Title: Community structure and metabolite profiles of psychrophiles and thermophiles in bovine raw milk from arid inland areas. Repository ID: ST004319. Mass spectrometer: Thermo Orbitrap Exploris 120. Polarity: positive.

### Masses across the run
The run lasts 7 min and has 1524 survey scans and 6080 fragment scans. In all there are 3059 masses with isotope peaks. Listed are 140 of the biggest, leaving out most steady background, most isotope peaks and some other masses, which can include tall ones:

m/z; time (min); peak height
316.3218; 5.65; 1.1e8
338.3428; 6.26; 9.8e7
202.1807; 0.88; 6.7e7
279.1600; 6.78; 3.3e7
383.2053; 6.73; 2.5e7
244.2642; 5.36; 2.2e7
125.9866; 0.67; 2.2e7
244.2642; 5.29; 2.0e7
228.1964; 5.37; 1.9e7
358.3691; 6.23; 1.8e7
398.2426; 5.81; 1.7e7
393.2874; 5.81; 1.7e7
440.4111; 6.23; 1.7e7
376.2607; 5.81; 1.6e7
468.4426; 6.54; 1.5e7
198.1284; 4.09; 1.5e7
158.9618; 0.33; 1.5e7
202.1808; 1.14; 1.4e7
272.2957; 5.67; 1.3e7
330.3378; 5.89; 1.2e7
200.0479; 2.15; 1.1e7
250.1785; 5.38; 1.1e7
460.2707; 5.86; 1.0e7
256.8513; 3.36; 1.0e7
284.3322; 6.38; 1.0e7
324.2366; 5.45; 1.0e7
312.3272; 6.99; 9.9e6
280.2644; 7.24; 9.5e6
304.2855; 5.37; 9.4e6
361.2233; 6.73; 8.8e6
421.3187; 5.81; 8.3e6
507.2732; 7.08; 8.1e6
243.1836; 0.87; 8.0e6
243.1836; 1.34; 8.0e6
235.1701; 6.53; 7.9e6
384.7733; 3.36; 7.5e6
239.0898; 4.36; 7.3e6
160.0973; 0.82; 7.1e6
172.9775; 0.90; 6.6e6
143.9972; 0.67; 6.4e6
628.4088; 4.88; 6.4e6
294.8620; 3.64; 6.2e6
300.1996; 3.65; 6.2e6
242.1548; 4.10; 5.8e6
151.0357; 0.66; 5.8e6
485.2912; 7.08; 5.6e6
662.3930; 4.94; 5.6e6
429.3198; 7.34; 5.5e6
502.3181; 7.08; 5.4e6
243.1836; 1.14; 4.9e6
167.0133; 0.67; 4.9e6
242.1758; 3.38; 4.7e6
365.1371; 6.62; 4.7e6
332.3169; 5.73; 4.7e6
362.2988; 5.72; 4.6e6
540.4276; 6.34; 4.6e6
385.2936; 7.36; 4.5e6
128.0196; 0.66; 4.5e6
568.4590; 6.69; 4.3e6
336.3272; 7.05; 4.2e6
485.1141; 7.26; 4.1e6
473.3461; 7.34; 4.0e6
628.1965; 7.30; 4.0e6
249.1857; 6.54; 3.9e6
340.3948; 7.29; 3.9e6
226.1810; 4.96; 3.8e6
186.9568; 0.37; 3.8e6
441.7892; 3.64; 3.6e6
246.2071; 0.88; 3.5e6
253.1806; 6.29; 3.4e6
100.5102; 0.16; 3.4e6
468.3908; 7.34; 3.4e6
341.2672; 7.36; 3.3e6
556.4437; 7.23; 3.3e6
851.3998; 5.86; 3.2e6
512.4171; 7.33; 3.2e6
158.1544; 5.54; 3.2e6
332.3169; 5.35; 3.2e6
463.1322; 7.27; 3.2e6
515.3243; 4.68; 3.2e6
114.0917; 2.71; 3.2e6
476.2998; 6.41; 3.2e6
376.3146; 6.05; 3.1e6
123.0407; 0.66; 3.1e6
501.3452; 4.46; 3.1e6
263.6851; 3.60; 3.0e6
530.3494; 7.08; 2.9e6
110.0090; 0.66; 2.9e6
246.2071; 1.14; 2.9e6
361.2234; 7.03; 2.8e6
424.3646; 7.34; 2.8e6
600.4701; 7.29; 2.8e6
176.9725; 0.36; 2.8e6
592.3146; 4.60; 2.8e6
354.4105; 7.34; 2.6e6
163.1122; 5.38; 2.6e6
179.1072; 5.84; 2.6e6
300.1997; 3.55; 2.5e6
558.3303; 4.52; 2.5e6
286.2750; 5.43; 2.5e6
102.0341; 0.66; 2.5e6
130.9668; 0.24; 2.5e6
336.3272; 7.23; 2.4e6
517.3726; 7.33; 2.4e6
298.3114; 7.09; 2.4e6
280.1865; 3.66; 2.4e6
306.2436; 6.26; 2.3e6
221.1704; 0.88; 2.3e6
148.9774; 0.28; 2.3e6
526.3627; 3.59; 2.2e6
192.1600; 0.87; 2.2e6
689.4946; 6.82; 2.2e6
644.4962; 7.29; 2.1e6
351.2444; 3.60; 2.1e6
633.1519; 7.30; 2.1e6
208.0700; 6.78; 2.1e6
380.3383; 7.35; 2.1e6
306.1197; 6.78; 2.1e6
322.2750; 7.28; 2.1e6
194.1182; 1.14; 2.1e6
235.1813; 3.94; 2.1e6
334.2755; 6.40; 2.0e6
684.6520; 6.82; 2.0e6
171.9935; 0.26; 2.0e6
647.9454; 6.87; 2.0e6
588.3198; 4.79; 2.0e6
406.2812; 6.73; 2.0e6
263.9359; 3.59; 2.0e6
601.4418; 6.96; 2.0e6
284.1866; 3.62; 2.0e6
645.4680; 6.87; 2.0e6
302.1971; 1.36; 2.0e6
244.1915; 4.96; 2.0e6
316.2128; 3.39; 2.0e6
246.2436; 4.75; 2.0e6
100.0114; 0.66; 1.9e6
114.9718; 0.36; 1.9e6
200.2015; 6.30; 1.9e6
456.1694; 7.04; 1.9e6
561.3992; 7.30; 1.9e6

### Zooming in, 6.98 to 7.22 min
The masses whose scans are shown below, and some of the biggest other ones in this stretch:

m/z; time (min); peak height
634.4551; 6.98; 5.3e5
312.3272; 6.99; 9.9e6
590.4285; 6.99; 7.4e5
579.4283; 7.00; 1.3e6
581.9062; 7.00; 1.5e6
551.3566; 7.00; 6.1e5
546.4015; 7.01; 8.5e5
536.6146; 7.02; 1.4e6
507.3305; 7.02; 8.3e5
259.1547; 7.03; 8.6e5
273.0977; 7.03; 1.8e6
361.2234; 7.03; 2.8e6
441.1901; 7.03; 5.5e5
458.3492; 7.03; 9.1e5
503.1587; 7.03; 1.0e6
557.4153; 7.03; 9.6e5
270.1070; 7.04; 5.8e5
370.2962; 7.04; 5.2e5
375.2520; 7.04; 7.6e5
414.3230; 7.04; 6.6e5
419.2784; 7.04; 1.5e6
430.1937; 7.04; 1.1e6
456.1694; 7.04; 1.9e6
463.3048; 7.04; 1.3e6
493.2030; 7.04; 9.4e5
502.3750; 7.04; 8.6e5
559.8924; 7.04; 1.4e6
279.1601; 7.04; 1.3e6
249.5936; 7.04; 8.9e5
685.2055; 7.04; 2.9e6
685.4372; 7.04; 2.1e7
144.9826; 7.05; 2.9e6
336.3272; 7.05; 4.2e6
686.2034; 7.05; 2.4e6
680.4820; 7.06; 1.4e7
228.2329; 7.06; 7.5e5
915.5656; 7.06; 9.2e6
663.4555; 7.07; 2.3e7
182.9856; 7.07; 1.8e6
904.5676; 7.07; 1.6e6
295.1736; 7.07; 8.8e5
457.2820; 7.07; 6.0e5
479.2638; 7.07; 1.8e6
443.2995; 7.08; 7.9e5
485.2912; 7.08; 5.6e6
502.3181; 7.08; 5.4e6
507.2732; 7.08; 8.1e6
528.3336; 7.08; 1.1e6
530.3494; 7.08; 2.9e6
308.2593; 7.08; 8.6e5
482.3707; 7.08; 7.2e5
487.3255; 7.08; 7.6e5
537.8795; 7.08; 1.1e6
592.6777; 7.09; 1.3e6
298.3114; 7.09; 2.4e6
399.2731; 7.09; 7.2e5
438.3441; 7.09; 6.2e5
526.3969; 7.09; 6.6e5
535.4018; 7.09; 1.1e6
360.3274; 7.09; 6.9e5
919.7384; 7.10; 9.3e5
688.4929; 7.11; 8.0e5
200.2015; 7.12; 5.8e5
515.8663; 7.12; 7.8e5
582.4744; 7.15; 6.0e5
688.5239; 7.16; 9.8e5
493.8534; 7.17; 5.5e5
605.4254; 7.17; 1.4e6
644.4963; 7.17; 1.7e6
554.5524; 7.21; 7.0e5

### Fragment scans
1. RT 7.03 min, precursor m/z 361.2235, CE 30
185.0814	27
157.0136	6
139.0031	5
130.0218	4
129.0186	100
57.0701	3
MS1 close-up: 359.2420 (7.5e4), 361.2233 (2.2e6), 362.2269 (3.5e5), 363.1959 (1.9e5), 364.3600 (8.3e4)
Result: C18H32O7, seen as [M+H]+. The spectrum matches Tributyl citrate, CCCCOC(=O)CC(O)(CC(=O)OCCCC)C(=O)OCCCC (MSI level 2). Stereochemistry is not determined.
Peak formulas, by exact mass:
- m/z 57.0701 C4H9+
- m/z 129.0186 C5H5O4+
- m/z 157.0136 C6H5O5+
- m/z 185.0814 C9H13O4+

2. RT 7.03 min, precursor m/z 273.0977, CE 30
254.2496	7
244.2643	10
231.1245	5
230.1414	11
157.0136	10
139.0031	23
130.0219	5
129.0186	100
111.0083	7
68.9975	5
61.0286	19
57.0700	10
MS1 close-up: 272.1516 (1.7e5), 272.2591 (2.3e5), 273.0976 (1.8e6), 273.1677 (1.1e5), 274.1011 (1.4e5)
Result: The ion is C12H17O7+. Confidence 0.99. Class: Carboxylic acids and derivatives.
Peak formulas, by exact mass:
- m/z 57.0700 C4H9+
- m/z 61.0286 C2H5O2+
- m/z 68.9975 C3HO2+
- m/z 111.0083 C5H3O3+
- m/z 129.0186 C5H5O4+
- m/z 157.0136 C6H5O5+

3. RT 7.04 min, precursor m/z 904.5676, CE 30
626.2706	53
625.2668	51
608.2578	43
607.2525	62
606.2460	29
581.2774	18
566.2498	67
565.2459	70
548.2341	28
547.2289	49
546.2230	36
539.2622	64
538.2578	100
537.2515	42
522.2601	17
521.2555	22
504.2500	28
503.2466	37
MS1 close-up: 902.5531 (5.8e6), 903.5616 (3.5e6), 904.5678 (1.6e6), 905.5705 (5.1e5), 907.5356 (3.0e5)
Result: Ion formula probably C55H75N4O7+. The selected precursor is its M+1 isotope peak.

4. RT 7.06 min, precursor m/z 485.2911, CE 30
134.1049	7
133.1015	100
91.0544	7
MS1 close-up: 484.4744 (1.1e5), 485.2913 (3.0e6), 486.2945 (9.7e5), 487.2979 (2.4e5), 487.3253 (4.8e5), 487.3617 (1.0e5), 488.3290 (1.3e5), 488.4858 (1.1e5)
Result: Level 3: C29H40O6 | [M+H]+ | CCCc1ccc(C2OC(C(O)CO)C3OC(c4ccc(CCC)cc4)OC(CCC)C3O2)cc1 or isomer. Compound class: Benzenoids / Benzene and substituted derivatives.
Peak formulas, by exact mass:
- m/z 91.0544 C7H7+
- m/z 133.1015 C10H13+

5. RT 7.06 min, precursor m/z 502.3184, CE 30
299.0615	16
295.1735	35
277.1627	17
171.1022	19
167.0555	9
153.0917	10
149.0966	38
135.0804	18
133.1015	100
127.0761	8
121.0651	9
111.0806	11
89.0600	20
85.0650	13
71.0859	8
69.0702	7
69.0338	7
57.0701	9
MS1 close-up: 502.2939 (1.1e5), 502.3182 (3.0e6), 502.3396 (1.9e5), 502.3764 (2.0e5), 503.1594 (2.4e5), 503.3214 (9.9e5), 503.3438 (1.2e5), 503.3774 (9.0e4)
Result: Comes out with scan 4, and the two masses fit one molecule, C29H40O6, as [M+H]+ there and [M+NH4]+ here. Likely CCCc1ccc(C2OC(C(O)CO)C3OC(c4ccc(CCC)cc4)OC(CCC)C3O2)cc1 or a close isomer (C29H40O6, [M+NH4]+). Confidence 0.83.
Possible structures for C29H40O6 [M+NH4]+ (probability):
- CCCc1ccc(C2OC(C(O)CO)C3OC(c4ccc(CCC)cc4)OC(CCC)C3O2)cc1: 0.39
- other: 0.61
Peak formulas, by exact mass:
- m/z 57.0701 C4H9+
- m/z 69.0338 C4H5O+
- m/z 69.0702 C5H9+
- m/z 71.0859 C5H11+
- m/z 85.0650 C5H9O+
- m/z 111.0806 C7H11O+
- m/z 121.0651 C8H9O+
- m/z 127.0761 C7H11O2+
- m/z 133.1015 C10H13+
- m/z 135.0804 C9H11O+
- m/z 149.0966 C10H13O+
- m/z 153.0917 C9H13O2+
- m/z 167.0555 C5H11O6+
- m/z 171.1022 C9H15O3+

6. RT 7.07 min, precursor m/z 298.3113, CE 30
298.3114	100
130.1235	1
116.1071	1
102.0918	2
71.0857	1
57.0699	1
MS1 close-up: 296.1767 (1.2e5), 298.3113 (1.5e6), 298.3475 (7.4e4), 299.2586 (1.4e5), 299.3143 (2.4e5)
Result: Ion C19H40NO+, likely [M+H]+ of C19H39NO; structure open. Confidence 0.98.
Peak formulas, by exact mass:
- m/z 57.0699 C4H9+
- m/z 71.0857 C5H11+
- m/z 102.0918 C5H12NO+
- m/z 116.1071 C6H14NO+
- m/z 130.1235 C7H16NO+
- m/z 298.3114 C19H40NO+ (precursor)

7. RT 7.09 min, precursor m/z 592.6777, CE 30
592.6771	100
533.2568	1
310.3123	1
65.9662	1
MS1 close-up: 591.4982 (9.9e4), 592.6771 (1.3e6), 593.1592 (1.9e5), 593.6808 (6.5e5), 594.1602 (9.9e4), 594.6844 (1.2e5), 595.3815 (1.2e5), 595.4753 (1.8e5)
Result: Reads as siloxane background ion. A better scan would help confirm this. Confidence 0.93.

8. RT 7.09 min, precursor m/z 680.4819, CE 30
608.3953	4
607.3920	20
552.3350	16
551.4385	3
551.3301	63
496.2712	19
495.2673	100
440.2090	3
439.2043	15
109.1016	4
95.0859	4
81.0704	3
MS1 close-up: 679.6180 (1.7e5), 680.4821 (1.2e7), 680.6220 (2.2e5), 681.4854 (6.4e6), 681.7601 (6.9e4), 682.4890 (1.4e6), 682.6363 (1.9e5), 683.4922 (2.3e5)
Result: [M+NH4]+ of C42H63O4P; a weak lead is Tris(2,4-di-tert-butylphenyl)phosphate, CC(C)(C)c1ccc(OP(=O)(Oc2ccc(C(C)(C)C)cc2C(C)(C)C)Oc2ccc(C(C)(C)C)cc2C(C)(C)C)c(C(C)(C)C)c1 or something close to it. Confidence 0.65.
Possible structures for C42H63O4P [M+NH4]+ (probability):
- Tris(2,4-di-tert-butylphenyl)phosphate, CC(C)(C)c1ccc(OP(=O)(Oc2ccc(C(C)(C)C)cc2C(C)(C)C)Oc2ccc(C(C)(C)C)cc2C(C)(C)C)c(C(C)(C)C)c1: 0.43
- tris(3,5-ditert-butylphenyl) phosphate, CC(C)(C)c1cc(OP(=O)(Oc2cc(C(C)(C)C)cc(C(C)(C)C)c2)Oc2cc(C(C)(C)C)cc(C(C)(C)C)c2)cc(C(C)(C)C)c1: 0.05
- other: 0.52
Peak formulas, by exact mass:
- m/z 95.0859 C7H11+
- m/z 439.2043 C26H32O4P+
- m/z 495.2673 C30H40O4P+
- m/z 551.3301 C34H48O4P+
- m/z 607.3920 C38H56O4P+

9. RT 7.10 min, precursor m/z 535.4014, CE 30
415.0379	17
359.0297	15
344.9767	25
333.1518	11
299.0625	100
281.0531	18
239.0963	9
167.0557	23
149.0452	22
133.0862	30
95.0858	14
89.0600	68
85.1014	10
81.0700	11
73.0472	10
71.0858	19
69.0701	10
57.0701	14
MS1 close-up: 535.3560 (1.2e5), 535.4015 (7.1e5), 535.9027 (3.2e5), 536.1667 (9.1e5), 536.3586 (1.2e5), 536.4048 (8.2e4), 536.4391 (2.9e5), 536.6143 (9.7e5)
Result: By mass alone: 149.0452 C5H9O5+, 133.0862 C6H13O3+, 95.0858 C7H11+, 89.0600 C4H9O2+, 85.1014 C6H13+, 81.0700 C6H9+, 71.0858 C5H11+, 69.0701 C5H9+, 57.0701 C4H9+. Formula: undetermined. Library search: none. The spectrum may be mixed.

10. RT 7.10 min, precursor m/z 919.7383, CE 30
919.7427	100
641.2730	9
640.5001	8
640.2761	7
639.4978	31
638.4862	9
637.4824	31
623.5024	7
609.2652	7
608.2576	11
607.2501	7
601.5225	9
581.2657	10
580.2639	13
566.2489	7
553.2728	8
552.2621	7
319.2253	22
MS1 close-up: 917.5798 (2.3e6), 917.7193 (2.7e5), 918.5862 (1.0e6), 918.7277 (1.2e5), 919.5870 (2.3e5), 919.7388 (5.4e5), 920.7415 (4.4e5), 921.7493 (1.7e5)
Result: Ion formula probably C57H100NaO7+.

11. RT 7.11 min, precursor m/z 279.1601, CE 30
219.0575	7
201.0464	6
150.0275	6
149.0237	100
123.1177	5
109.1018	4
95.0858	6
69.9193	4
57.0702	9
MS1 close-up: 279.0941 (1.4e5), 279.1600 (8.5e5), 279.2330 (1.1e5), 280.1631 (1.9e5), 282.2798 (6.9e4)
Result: Likely Dibutyl phthalate, CCCCOC(=O)c1ccccc1C(=O)OCCCC or a close isomer (C16H22O4, [M+H]+). Confidence 0.81. Class: Benzene and substituted derivatives.
Peak formulas, by exact mass:
- m/z 57.0702 C4H9+
- m/z 95.0858 C7H11+
- m/z 123.1177 C9H15+
- m/z 149.0237 C8H5O3+

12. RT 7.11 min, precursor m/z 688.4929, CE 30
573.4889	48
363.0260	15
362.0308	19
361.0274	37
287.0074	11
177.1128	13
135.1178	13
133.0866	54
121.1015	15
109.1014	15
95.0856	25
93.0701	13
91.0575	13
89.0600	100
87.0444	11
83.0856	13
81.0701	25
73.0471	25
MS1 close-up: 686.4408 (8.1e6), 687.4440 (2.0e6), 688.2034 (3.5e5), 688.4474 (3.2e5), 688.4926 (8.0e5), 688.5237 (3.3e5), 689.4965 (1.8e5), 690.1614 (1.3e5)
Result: Ion formula probably C37H71NO8P+. Confidence 0.82. Class: Glycerophospholipids. The spectrum may be mixed.
Peak formulas, by exact mass:
- m/z 81.0701 C6H9+
- m/z 83.0856 C6H11+
- m/z 87.0444 C4H7O2+
- m/z 93.0701 C7H9+
- m/z 95.0856 C7H11+
- m/z 109.1014 C8H13+
- m/z 121.1015 C9H13+
- m/z 135.1178 C10H15+

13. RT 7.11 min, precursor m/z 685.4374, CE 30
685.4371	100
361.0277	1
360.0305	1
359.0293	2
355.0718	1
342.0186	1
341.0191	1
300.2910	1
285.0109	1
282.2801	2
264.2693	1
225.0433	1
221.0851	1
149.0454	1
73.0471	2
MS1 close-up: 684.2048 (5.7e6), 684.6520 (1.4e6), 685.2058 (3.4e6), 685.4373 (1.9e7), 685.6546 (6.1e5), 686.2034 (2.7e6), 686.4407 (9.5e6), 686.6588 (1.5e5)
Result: Reads as siloxane background ion. Confidence 0.95.

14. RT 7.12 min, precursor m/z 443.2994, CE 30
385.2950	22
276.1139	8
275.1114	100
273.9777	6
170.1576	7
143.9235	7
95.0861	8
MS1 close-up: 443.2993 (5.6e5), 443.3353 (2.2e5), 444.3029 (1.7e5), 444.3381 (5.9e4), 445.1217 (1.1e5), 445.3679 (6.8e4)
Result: By mass alone: 95.0861 C7H11+. Candidate ion formulas, none certain: C22H44NaO7+, score 0.31. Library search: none.

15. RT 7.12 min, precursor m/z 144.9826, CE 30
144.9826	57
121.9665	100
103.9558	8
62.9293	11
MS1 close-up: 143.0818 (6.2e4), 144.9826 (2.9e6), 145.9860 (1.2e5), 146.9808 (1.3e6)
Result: Reads as inorganic or metal-containing ion. Confidence 0.80.

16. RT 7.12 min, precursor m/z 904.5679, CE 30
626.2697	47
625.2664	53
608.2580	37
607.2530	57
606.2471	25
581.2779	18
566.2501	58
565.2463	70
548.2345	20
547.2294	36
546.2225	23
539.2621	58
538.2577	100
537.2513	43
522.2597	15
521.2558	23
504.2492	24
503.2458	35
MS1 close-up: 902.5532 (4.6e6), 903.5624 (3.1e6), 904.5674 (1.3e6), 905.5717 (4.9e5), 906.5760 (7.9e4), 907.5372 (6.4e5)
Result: Ion formula probably C55H75N4O7+. The selected precursor is its M+1 isotope peak.

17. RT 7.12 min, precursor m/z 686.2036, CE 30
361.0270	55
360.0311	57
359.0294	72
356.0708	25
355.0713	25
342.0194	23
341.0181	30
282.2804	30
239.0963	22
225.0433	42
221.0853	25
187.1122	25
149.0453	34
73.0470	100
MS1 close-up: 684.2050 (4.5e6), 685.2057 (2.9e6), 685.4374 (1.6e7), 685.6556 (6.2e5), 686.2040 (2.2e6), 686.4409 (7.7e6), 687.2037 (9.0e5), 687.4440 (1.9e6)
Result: Reads as siloxane background ion. Confidence 0.95. The spectrum may be mixed.

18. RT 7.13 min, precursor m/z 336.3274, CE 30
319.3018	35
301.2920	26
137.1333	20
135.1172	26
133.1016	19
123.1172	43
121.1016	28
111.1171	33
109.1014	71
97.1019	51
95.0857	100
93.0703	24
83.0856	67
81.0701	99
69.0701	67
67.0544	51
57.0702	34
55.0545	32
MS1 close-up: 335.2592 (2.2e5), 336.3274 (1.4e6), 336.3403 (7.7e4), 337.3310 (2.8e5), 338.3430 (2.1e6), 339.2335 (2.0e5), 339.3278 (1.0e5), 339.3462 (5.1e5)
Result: Tentatively the lipid FA 22:2 amide (C22H41NO, [M+H]+). Confidence 0.61.
Peak formulas, by exact mass:
- m/z 55.0545 C4H7+
- m/z 57.0702 C4H9+
- m/z 67.0544 C5H7+
- m/z 69.0701 C5H9+
- m/z 81.0701 C6H9+
- m/z 83.0856 C6H11+
- m/z 93.0703 C7H9+
- m/z 95.0857 C7H11+
- m/z 97.1019 C7H13+
- m/z 109.1014 C8H13+
- m/z 111.1171 C8H15+
- m/z 121.1016 C9H13+
- m/z 123.1172 C9H15+
- m/z 133.1016 C10H13+
- m/z 135.1172 C10H15+
- m/z 137.1333 C10H17+

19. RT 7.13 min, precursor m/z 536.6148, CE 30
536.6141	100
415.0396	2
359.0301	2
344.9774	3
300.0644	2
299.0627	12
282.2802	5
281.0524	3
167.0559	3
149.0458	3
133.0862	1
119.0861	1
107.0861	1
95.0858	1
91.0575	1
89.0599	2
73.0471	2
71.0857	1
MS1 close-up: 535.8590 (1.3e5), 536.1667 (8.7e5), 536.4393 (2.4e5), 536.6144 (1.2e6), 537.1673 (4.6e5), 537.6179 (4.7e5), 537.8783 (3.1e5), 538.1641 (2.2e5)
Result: By mass alone: 133.0862 C6H13O3+, 119.0861 C9H11+, 107.0861 C8H11+, 95.0858 C7H11+, 89.0599 C4H9O2+, 71.0857 C5H11+. Formula: undetermined. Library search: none. The spectrum may be mixed.

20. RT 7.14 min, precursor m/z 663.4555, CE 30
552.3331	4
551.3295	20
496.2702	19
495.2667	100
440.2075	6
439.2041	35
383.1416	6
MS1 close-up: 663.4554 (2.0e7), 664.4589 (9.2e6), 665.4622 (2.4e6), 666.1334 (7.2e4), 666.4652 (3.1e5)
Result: Likely Tris(2,4-di-tert-butylphenyl)phosphate, CC(C)(C)c1ccc(OP(=O)(Oc2ccc(C(C)(C)C)cc2C(C)(C)C)Oc2ccc(C(C)(C)C)cc2C(C)(C)C)c(C(C)(C)C)c1 (C42H63O4P, [M+H]+). Confidence 0.83. Class: Organic phosphoric acids and derivatives.
Possible structures for C42H63O4P [M+H]+ (probability):
- Tris(2,4-di-tert-butylphenyl)phosphate, CC(C)(C)c1ccc(OP(=O)(Oc2ccc(C(C)(C)C)cc2C(C)(C)C)Oc2ccc(C(C)(C)C)cc2C(C)(C)C)c(C(C)(C)C)c1: 0.83
- other: 0.17
Peak formulas, by exact mass:
- m/z 383.1416 C22H24O4P+
- m/z 439.2041 C26H32O4P+
- m/z 495.2667 C30H40O4P+
- m/z 551.3295 C34H48O4P+

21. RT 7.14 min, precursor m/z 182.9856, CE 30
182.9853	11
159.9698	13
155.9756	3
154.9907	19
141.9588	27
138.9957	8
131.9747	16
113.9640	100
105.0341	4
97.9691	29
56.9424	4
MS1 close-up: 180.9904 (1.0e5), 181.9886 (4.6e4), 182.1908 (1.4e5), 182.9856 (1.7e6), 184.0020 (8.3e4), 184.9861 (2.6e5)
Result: Reads as inorganic or metal-containing ion. Confidence 0.80.

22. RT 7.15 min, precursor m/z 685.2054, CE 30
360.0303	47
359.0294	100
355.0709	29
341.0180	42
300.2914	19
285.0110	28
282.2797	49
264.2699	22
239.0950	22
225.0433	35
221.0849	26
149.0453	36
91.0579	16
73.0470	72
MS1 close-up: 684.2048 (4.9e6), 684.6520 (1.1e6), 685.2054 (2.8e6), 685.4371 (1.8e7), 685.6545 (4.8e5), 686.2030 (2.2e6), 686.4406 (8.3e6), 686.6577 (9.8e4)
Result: Reads as siloxane background ion. Confidence 0.95. The spectrum may be mixed.

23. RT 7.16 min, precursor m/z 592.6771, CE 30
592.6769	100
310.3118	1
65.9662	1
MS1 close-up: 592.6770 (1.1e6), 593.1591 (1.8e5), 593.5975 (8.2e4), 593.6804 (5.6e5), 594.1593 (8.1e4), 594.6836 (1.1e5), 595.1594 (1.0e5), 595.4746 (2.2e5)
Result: Reads as siloxane background ion. A better scan would help confirm this. Confidence 0.93.

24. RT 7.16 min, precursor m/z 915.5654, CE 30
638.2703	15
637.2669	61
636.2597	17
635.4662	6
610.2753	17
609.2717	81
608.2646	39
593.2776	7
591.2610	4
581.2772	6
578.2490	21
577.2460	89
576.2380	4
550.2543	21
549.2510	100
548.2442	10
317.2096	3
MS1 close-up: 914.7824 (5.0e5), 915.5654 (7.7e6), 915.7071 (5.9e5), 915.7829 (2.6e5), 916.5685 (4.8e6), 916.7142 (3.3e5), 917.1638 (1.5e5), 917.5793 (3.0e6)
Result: Ion formula probably C56H75N4O7+. Confidence 0.52.
Peak formulas, by exact mass:
- m/z 548.2442 C35H34NO5+
- m/z 549.2510 C33H33N4O4+
- m/z 577.2460 C34H33N4O5+
- m/z 581.2772 C34H37N4O5+
- m/z 593.2776 C35H37N4O5+
- m/z 609.2717 C35H37N4O6+
- m/z 635.4662 C36H63N2O7+
- m/z 636.2597 C36H36N4O7+•
- m/z 637.2669 C36H37N4O7+

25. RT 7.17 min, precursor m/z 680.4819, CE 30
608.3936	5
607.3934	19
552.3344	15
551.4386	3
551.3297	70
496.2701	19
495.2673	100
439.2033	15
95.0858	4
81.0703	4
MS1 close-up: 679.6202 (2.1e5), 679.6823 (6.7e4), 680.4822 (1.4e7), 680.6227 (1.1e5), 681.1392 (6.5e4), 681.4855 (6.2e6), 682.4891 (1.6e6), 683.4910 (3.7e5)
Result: [M+NH4]+ of C42H63O4P; a weak lead is Tris(2,4-di-tert-butylphenyl)phosphate, CC(C)(C)c1ccc(OP(=O)(Oc2ccc(C(C)(C)C)cc2C(C)(C)C)Oc2ccc(C(C)(C)C)cc2C(C)(C)C)c(C(C)(C)C)c1 or something close to it. Confidence 0.65.
Possible structures for C42H63O4P [M+NH4]+ (probability):
- Tris(2,4-di-tert-butylphenyl)phosphate, CC(C)(C)c1ccc(OP(=O)(Oc2ccc(C(C)(C)C)cc2C(C)(C)C)Oc2ccc(C(C)(C)C)cc2C(C)(C)C)c(C(C)(C)C)c1: 0.43
- tris(3,5-ditert-butylphenyl) phosphate, CC(C)(C)c1cc(OP(=O)(Oc2cc(C(C)(C)C)cc(C(C)(C)C)c2)Oc2cc(C(C)(C)C)cc(C(C)(C)C)c2)cc(C(C)(C)C)c1: 0.05
- other: 0.52
Peak formulas, by exact mass:
- m/z 81.0703 C6H9+
- m/z 495.2673 C30H40O4P+
- m/z 551.3297 C34H48O4P+
- m/z 607.3934 C38H56O4P+

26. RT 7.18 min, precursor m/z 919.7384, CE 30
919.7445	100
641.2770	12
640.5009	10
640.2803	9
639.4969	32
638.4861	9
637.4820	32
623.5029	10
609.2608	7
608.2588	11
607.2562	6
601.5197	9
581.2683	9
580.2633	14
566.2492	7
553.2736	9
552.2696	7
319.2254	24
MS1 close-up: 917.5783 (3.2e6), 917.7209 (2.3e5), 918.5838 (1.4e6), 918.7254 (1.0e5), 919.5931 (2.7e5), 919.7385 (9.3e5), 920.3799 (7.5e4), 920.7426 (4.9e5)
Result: Ion formula probably C57H100NaO7+.

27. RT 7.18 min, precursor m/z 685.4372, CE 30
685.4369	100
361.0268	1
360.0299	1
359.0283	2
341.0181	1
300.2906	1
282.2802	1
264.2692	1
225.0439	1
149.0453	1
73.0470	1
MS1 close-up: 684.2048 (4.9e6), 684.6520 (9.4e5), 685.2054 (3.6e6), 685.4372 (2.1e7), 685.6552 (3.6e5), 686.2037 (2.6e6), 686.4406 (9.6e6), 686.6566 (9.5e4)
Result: Reads as siloxane background ion. Confidence 0.95.

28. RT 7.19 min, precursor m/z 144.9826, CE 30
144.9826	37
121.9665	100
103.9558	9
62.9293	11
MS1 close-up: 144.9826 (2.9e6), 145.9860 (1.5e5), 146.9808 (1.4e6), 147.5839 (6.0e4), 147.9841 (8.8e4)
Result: Reads as inorganic or metal-containing ion. Confidence 0.80.

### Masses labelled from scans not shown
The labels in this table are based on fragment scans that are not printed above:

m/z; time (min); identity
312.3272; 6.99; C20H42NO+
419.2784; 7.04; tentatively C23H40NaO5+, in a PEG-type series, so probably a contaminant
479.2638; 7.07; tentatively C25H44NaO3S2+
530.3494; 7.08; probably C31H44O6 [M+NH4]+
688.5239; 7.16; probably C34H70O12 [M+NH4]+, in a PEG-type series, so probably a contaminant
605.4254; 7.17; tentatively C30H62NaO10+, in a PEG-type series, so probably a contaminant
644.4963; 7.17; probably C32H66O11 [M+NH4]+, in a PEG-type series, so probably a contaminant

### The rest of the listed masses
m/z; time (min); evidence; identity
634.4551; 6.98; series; likely a PEG-type polymer or detergent, in a series 44.026 Da apart in neutral mass
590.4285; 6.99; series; likely a PEG-type polymer or detergent, in a series 44.026 Da apart in neutral mass
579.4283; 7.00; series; likely a PEG-type polymer or detergent, in a series 44.026 Da apart in neutral mass
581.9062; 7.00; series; likely a PEG-type polymer or detergent, in a series 44.026 Da apart in neutral mass
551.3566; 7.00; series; likely a PEG-type polymer or detergent, in a series 44.026 Da apart in neutral mass
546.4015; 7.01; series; likely a PEG-type polymer or detergent, in a series 44.026 Da apart in neutral mass
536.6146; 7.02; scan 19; no label
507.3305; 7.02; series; likely a PEG-type polymer or detergent, in a series 44.026 Da apart in neutral mass
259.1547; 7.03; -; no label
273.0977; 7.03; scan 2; C12H17O7+
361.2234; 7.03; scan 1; putatively Tributyl citrate, C18H32O7 [M+H]+, usually a lab contaminant
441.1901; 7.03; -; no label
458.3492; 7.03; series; likely a PEG-type polymer or detergent, in a series 44.026 Da apart in neutral mass
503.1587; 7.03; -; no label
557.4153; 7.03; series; likely a PEG-type polymer or detergent, in a series 44.026 Da apart in neutral mass
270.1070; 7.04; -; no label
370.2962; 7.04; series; likely a PEG-type polymer or detergent, in a series 44.026 Da apart in neutral mass
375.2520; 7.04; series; likely a PEG-type polymer or detergent, in a series 44.026 Da apart in neutral mass
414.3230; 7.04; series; likely a PEG-type polymer or detergent, in a series 44.026 Da apart in neutral mass
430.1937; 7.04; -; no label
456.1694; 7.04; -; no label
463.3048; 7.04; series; likely a PEG-type polymer or detergent, in a series 44.026 Da apart in neutral mass
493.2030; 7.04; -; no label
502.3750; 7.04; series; likely a PEG-type polymer or detergent, in a series 44.026 Da apart in neutral mass
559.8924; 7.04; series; likely a PEG-type polymer or detergent, in a series 44.026 Da apart in neutral mass
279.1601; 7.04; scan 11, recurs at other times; likely Dibutyl phthalate or an isomer, C16H22O4 [M+H]+, usually a lab contaminant (perhaps background, or a peak's tail)
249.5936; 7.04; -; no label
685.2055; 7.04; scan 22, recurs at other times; probably a siloxane background ion (perhaps background, or a peak's tail)
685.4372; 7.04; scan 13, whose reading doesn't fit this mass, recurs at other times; no label (perhaps background, or a peak's tail)
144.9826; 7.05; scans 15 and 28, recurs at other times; probably an inorganic or metal-containing ion (perhaps background, or a peak's tail)
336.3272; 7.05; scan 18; tentatively FA 22:2 amide, C22H41NO [M+H]+, usually a lab contaminant
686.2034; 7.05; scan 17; probably a siloxane background ion
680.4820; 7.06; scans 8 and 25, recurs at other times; tentatively Tris(2,4-di-tert-butylphenyl)phosphate or an isomer, C42H63O4P [M+NH4]+, usually a lab contaminant (perhaps background, or a peak's tail)
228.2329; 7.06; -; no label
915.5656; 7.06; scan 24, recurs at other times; tentatively C56H75N4O7+ (perhaps background, or a peak's tail)
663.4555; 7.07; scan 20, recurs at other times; likely Tris(2,4-di-tert-butylphenyl)phosphate, C42H63O4P [M+H]+, usually a lab contaminant (perhaps background, or a peak's tail)
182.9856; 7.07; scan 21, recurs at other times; probably an inorganic or metal-containing ion (perhaps background, or a peak's tail)
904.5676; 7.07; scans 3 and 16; perhaps an isotope peak of C55H75N4O7+
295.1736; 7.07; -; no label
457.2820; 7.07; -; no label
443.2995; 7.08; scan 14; no label
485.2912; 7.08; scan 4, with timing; probably [M+H]+ of the molecule that gives 502.3181 (C29H40O6)
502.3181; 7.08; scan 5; likely CCCc1ccc(C2OC(C(O)CO)C3OC(c4ccc(CCC)cc4)OC(CCC)C3O2)cc1 or an isomer, C29H40O6 [M+NH4]+
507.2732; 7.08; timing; probably [M+Na]+ of the molecule that gives 502.3181 (C29H40O6)
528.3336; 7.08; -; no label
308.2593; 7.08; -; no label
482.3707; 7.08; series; likely a PEG-type polymer or detergent, in a series 44.026 Da apart in neutral mass
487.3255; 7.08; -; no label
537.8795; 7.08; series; likely a PEG-type polymer or detergent, in a series 44.026 Da apart in neutral mass
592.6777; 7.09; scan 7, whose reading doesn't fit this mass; no label
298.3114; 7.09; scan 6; probably C19H39NO [M+H]+
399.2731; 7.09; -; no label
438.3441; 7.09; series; likely a PEG-type polymer or detergent, in a series 44.026 Da apart in neutral mass
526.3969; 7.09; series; likely a PEG-type polymer or detergent, in a series 44.026 Da apart in neutral mass
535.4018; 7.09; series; likely a PEG-type polymer or detergent, in a series 44.026 Da apart in neutral mass
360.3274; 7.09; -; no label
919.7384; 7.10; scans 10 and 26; tentatively C57H100NaO7+
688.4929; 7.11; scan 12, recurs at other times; tentatively C37H71NO8P+ (the spectrum may be mixed) (perhaps background, or a peak's tail)
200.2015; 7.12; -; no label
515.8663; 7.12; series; likely a PEG-type polymer or detergent, in a series 44.026 Da apart in neutral mass
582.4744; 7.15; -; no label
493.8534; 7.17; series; likely a PEG-type polymer or detergent, in a series 44.026 Da apart in neutral mass
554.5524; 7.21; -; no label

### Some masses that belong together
- At 7.08 min, 3 masses probably come from one molecule, likely CCCc1ccc(C2OC(C(O)CO)C3OC(c4ccc(CCC)cc4)OC(CCC)C3O2)cc1 or an isomer (C29H40O6): 502.3181 [M+NH4]+, 485.2912 [M+H]+ and 507.2732 [M+Na]+.